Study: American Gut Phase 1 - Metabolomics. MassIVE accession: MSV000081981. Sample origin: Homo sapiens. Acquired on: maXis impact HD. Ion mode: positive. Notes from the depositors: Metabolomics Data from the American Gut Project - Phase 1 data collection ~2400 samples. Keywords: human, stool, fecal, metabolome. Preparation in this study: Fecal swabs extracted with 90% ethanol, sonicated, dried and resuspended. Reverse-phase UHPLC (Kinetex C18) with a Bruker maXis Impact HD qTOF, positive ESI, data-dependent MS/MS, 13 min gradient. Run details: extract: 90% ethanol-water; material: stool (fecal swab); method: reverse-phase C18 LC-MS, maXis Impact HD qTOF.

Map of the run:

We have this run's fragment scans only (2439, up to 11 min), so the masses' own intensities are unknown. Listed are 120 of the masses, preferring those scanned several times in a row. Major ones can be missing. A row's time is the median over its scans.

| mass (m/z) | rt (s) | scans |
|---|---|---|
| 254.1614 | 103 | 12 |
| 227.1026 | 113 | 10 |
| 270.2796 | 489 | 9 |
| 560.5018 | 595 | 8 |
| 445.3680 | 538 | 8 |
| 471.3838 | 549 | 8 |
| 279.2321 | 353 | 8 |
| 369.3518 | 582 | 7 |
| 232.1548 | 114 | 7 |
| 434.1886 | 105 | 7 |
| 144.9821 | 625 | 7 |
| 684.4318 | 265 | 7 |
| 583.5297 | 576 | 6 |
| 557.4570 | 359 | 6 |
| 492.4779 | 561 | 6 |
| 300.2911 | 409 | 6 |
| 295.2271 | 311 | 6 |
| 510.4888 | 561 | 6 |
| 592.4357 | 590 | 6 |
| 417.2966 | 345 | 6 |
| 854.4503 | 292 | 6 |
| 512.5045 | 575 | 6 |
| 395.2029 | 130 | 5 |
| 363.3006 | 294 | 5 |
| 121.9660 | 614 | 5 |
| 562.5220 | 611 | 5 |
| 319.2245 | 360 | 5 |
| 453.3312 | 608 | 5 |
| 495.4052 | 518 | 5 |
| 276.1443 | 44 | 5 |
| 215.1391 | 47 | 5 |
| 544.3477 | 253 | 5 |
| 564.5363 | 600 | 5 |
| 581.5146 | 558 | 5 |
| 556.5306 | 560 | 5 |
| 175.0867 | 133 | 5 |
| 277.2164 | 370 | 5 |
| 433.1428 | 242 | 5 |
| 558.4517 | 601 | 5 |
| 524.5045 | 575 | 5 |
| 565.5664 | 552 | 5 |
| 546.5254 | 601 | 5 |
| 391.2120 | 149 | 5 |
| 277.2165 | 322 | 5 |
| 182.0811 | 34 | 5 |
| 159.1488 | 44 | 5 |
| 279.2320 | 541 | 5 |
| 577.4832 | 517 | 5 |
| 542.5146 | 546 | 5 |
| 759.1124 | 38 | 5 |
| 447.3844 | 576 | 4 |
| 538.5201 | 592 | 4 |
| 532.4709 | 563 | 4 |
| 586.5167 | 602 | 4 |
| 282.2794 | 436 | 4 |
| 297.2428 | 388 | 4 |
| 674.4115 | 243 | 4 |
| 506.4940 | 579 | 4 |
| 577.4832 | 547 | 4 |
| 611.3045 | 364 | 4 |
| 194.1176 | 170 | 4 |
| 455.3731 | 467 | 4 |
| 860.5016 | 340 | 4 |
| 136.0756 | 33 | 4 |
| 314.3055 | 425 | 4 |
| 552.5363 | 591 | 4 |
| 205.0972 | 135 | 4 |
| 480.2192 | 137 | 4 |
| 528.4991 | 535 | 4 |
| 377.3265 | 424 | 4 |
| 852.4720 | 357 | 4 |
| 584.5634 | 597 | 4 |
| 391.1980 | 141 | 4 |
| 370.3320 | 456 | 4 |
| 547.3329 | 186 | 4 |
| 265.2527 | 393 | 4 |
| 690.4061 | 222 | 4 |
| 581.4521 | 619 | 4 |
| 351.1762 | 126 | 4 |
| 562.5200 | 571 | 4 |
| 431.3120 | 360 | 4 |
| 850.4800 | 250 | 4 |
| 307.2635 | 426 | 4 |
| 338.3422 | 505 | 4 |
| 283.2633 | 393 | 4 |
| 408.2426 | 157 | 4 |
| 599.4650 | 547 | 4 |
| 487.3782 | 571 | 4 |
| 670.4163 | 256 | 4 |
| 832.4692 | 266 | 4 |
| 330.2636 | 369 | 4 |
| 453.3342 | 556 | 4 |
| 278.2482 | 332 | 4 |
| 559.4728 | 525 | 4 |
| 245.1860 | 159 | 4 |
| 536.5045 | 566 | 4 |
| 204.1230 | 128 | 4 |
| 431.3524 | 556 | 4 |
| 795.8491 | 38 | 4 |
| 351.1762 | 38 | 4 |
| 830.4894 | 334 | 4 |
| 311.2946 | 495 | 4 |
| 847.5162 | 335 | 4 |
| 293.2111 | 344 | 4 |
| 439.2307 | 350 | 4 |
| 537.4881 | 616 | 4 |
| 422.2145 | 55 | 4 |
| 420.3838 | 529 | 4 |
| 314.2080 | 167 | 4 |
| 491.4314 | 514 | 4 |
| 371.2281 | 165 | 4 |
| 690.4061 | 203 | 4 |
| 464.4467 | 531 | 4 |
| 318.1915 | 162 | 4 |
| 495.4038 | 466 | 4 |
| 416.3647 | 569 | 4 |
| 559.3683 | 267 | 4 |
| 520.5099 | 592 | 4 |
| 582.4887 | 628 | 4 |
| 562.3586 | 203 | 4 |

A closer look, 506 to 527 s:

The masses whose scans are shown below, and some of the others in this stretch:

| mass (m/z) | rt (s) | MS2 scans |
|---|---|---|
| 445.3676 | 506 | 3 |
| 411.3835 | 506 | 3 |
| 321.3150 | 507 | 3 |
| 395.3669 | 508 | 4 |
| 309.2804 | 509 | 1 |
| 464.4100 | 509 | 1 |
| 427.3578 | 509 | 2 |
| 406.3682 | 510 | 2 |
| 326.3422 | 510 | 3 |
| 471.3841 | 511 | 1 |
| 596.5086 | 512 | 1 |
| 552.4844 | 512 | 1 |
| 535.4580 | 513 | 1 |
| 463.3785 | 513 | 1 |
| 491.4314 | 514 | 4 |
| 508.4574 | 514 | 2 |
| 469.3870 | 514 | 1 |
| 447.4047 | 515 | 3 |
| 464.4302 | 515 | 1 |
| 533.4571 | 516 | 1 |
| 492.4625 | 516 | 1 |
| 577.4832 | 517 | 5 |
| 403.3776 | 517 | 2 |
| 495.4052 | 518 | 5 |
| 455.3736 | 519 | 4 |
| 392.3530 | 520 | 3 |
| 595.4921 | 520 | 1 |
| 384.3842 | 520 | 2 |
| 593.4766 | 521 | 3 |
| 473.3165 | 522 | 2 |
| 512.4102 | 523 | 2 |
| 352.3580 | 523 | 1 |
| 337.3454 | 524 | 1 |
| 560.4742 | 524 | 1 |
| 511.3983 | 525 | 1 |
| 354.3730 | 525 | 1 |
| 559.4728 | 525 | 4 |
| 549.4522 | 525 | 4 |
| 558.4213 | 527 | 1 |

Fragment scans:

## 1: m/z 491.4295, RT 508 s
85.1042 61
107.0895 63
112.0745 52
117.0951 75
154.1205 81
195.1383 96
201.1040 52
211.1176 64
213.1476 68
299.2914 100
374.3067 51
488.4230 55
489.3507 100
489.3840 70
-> Best ion formula, uncertain: C28H59O6+. A better scan would help confirm this. Much of the strong signal is not assigned to this ion.

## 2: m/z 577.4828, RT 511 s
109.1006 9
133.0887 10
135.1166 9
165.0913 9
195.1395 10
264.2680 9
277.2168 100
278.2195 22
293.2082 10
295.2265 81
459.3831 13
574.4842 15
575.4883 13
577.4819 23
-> Composition C36H65O5+; not identified further.

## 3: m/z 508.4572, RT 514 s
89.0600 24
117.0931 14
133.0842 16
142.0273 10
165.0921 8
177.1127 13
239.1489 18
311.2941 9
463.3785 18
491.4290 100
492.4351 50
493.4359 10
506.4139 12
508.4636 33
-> Best ion formula, uncertain: C28H62NO6+. Another ion of the same compound would help confirm this. (p = 0.73).
Annotated peaks:
  239.1489: C10H23O6+
  491.4290: C28H59O6+ (loss of NH3)

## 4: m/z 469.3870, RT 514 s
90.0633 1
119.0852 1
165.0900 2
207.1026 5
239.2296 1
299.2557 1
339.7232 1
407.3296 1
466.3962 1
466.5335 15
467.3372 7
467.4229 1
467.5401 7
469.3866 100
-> Best ion formula, uncertain: C26H54NaO5+. Another ion of the same compound would help confirm this.

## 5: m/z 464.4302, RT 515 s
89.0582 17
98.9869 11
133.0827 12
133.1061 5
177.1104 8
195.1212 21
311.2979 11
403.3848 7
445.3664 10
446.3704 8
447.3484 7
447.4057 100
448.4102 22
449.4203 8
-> Best ion formula, uncertain: C26H58NO5+.

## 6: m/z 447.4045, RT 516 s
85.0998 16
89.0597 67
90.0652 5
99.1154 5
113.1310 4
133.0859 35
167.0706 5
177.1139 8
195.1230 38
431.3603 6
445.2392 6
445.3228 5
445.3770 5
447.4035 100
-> Likely formula C26H54O5 ([M+H]+, ion C26H55O5+). (p = 0.89).
Annotated peaks:
  195.1230: C8H19O5+
  447.4035: precursor
Ranked candidates for C26H54O5 [M+H]+:
  2-[2-[2-(2-octadecoxyethoxy)ethoxy]ethoxy]ethanol, CCCCCCCCCCCCCCCCCCOCCOCCOCCOCCO (0.49)
  other (0.51)

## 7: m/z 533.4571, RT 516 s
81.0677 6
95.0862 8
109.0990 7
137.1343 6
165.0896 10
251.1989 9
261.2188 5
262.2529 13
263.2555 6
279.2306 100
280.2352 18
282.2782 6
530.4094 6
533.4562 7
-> Best ion formula, uncertain: C34H61O4+. (p = 0.86).
Annotated peaks:
  95.0862: C7H11+
  279.2306: C18H31O2+
  533.4562: precursor

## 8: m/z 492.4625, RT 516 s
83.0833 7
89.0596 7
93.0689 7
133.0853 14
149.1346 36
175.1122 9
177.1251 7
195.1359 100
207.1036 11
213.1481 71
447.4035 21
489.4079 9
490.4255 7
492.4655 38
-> Mass differences fit C2H7N to 447.4035. By mass alone: 133.0853 C6H13O3+, 89.0596 C4H9O2+.

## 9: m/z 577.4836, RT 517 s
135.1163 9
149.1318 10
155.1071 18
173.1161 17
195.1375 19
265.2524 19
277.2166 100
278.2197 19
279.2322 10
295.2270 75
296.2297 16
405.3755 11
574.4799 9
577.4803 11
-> Best ion formula, uncertain: C36H65O5+. (p = 0.63).
Annotated peaks:
  135.1163: C10H15+
  149.1318: C11H17+
  155.1071: C9H15O2+
  173.1161: C9H17O3+
  195.1375: C12H19O2+
  265.2524: C18H33O+
  277.2166: C18H29O2+
  279.2322: C18H31O2+
  295.2270: C18H31O3+
  577.4803: precursor

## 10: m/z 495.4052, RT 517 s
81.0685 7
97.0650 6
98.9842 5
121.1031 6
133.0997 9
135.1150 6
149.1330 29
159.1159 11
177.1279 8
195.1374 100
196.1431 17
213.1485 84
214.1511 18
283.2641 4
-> Tentative formulas, best first: C30H55O5+, score 0.72. If right, neutral C30H54O5, [M+H]+. Under C30H55O5+: assigned product ions: 213.1485 C12H21O3+, 195.1374 C12H19O2+, 177.1279 C12H17O+, 159.1159 C12H15+, 149.1330 C11H17+, 97.0650 C6H9O+.

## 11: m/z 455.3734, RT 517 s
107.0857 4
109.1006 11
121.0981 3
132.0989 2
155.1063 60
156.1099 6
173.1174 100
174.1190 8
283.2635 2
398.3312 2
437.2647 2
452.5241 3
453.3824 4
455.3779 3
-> Tentative formulas, best first: C27H51O5+, score 0.85. If right, neutral C27H50O5, [M+H]+. Under C27H51O5+: fragment formulas: 173.1174 C9H17O3+, 155.1063 C9H15O2+, 109.1006 C8H13+, 107.0857 C8H11+.

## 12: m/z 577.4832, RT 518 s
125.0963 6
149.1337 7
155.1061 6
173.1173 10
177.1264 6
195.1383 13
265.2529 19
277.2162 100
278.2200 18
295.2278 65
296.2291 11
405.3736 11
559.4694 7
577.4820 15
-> Best ion formula, uncertain: C36H65O5+. (p = 0.63).
Annotated peaks:
  125.0963: C8H13O+
  155.1061: C9H15O2+
  173.1173: C9H17O3+
  177.1264: C12H17O+
  195.1383: C12H19O2+
  265.2529: C18H33O+
  277.2162: C18H29O2+
  559.4694: C36H63O4+ (loss of H2O)
  577.4820: precursor

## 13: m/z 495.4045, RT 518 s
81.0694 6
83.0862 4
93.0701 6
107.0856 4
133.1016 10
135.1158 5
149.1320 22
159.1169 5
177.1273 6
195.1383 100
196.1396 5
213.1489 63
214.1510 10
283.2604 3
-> Likely formula C30H54O5 ([M+H]+, ion C30H55O5+). (p = 0.95).
Annotated peaks:
  81.0694: C6H9+
  93.0701: C7H9+
  133.1016: C10H13+
  135.1158: C10H15+
  149.1320: C11H17+
  159.1169: C12H15+
  177.1273: C12H17O+
  195.1383: C12H19O2+
  213.1489: C12H21O3+

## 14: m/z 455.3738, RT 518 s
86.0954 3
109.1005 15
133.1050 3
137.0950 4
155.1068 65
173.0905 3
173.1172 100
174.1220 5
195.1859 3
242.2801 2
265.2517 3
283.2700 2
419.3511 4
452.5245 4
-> Tentative formulas, best first: C27H51O5+, score 0.83. If right, neutral C27H50O5, [M+H]+. Under C27H51O5+: fragment formulas: 173.1172 C9H17O3+, 155.1068 C9H15O2+, 137.0950 C9H13O+, 109.1005 C8H13+.

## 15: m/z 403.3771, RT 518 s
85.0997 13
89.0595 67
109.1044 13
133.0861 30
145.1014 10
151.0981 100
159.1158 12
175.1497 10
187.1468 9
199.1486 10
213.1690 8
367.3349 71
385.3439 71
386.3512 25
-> Best ion formula, uncertain: C24H51O4+. Much of the strong signal is not assigned to this ion.

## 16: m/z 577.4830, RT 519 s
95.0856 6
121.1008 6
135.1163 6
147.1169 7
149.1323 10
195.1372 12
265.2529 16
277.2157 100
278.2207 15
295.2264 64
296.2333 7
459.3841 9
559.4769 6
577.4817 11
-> Best ion formula, uncertain: C36H65O5+. (p = 0.63).
Annotated peaks:
  95.0856: C7H11+
  121.1008: C9H13+
  135.1163: C10H15+
  147.1169: C11H15+
  149.1323: C11H17+
  195.1372: C12H19O2+
  265.2529: C18H33O+
  277.2157: C18H29O2+
  295.2264: C18H31O3+
  459.3841: C30H51O3+
  577.4817: precursor

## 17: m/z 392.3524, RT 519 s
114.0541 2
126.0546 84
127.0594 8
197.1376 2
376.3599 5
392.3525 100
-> Best ion formula, uncertain: C25H46NO2+. (p = 0.83).
Annotated peaks:
  126.0546: C6H8NO2+
  392.3525: precursor

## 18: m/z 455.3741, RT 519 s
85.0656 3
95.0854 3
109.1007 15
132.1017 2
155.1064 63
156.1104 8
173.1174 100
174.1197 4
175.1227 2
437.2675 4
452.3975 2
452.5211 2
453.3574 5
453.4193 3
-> Tentative formulas, best first: C27H51O5+, score 0.66. If right, neutral C27H50O5, [M+H]+. Under C27H51O5+: fragments: 173.1174 C9H17O3+, 155.1064 C9H15O2+, 109.1007 C8H13+.

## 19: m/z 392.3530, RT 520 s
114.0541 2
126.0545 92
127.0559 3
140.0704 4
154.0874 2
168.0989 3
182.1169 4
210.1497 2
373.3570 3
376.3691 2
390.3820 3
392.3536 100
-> Best ion formula, uncertain: C25H46NO2+. (p = 0.55).
Annotated peaks:
  126.0545: C6H8NO2+
  140.0704: C7H10NO2+
  182.1169: C10H16NO2+
  392.3536: precursor
Ranked candidates for C25H45NO2 [M+H]+:
  3-dodec-1-enyl-1-nonylpyrrolidine-2,5-dione, CCCCCCCCCCC=CC1CC(=O)N(CCCCCCCCC)C1=O (0.07)
  CCCCCCC(C)(CCCCCC)N1C(=O)C2CCCCCCCC2C1=O (0.04)
  other (0.89)

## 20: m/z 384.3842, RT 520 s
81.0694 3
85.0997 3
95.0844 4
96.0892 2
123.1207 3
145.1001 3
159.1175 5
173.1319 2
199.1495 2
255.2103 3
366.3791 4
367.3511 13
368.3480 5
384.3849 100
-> Best ion formula, uncertain: C24H50NO2+.

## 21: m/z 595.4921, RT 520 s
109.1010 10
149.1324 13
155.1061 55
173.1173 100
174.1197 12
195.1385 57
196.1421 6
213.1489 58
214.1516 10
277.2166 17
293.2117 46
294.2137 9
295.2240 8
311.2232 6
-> By mass alone: 173.1173 C9H17O3+, 155.1061 C9H15O2+, 149.1324 C11H17+, 109.1010 C8H13+.

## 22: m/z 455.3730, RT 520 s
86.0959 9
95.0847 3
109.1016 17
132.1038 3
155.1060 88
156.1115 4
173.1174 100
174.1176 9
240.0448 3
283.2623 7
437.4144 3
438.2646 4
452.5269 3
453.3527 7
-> Tentative formulas, best first: C27H51O5+, score 0.74. If right, neutral C27H50O5, [M+H]+. Under C27H51O5+: assigned product ions: 283.2623 C18H35O2+, 173.1174 C9H17O3+, 155.1060 C9H15O2+, 109.1016 C8H13+.

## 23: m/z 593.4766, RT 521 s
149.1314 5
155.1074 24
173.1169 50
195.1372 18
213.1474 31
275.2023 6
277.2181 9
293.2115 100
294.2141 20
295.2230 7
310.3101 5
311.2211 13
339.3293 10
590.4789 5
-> Best ion formula, uncertain: C36H65O6+. (p = 0.59).
Annotated peaks:
  149.1314: C11H17+
  173.1169: C9H17O3+
  195.1372: C12H19O2+
  213.1474: C12H21O3+
  293.2115: C18H29O3+
  311.2211: C18H31O4+

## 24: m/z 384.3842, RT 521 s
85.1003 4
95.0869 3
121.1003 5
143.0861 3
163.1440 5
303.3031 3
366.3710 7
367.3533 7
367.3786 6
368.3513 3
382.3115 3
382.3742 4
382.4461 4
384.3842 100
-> Best ion formula, uncertain: C24H50NO2+.

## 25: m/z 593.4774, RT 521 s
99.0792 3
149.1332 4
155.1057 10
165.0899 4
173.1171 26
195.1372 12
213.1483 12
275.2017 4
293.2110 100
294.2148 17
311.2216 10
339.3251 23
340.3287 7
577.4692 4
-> Best ion formula, uncertain: C36H65O6+. (p = 0.59).
Annotated peaks:
  155.1057: C9H15O2+
  165.0899: C10H13O2+
  173.1171: C9H17O3+
  195.1372: C12H19O2+
  213.1483: C12H21O3+
  293.2110: C18H29O3+
  311.2216: C18H31O4+
  339.3251: C22H43O2+

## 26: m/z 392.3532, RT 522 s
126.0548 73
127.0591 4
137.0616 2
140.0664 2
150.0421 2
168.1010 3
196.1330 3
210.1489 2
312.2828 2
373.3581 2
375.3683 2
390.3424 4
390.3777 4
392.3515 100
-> Best ion formula, uncertain: C25H46NO2+. A better scan would help confirm this. (p = 0.80).
Annotated peaks:
  126.0548: C6H8NO2+
  168.1010: C9H14NO2+
  392.3515: precursor

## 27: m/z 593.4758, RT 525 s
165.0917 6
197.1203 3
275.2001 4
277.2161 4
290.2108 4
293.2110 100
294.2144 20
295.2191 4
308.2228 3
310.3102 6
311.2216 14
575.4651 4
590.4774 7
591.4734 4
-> Best ion formula, uncertain: C36H65O6+. (p = 0.59).
Annotated peaks:
  165.0917: C10H13O2+
  275.2001: C18H27O2+
  293.2110: C18H29O3+
  311.2216: C18H31O4+

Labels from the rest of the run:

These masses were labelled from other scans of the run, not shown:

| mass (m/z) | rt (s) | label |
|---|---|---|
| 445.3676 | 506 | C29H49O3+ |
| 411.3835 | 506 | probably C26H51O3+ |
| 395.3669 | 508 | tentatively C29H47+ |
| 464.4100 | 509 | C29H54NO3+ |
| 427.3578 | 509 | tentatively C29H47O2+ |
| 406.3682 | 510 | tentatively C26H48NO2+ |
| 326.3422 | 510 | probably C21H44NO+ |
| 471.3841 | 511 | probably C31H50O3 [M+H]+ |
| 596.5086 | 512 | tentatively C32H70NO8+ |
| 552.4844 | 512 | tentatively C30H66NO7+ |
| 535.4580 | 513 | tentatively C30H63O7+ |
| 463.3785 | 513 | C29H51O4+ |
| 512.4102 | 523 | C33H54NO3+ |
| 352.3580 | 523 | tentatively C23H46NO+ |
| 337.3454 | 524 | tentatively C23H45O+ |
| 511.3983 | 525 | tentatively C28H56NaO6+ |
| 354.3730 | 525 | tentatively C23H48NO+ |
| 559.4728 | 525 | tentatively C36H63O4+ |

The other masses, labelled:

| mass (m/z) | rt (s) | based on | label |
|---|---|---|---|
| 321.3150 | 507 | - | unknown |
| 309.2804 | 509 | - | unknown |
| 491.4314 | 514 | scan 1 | tentatively C28H59O6+ (the spectrum may be mixed) |
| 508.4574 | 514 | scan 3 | tentatively C28H62NO6+ |
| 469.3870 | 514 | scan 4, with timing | probably [M+Na]+ of the molecule that gives 447.4047 (C26H54O5) |
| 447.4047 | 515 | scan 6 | probably C26H54O5 [M+H]+ |
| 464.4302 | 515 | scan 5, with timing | probably [M+NH4]+ of the molecule that gives 447.4047 (C26H54O5) |
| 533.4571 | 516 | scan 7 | tentatively C34H61O4+ |
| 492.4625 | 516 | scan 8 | unknown |
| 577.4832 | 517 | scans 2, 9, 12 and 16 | probably C36H65O5+ |
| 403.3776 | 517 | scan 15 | tentatively C24H51O4+ (the spectrum may be mixed) |
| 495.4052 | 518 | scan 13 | probably C30H54O5 [M+H]+ |
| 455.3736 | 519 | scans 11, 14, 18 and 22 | unknown |
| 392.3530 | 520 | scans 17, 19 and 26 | tentatively C25H46NO2+ |
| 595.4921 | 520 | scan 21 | unknown |
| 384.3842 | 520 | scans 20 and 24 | tentatively C24H50NO2+ |
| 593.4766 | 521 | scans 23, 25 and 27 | tentatively C36H65O6+ |
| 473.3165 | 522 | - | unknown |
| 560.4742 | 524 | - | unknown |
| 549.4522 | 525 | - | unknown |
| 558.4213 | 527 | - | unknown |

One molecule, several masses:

- At 515 s, 3 masses probably come from one molecule, C26H54O5: 447.4047 [M+H]+, 469.3870 [M+Na]+ and 464.4302 [M+NH4]+.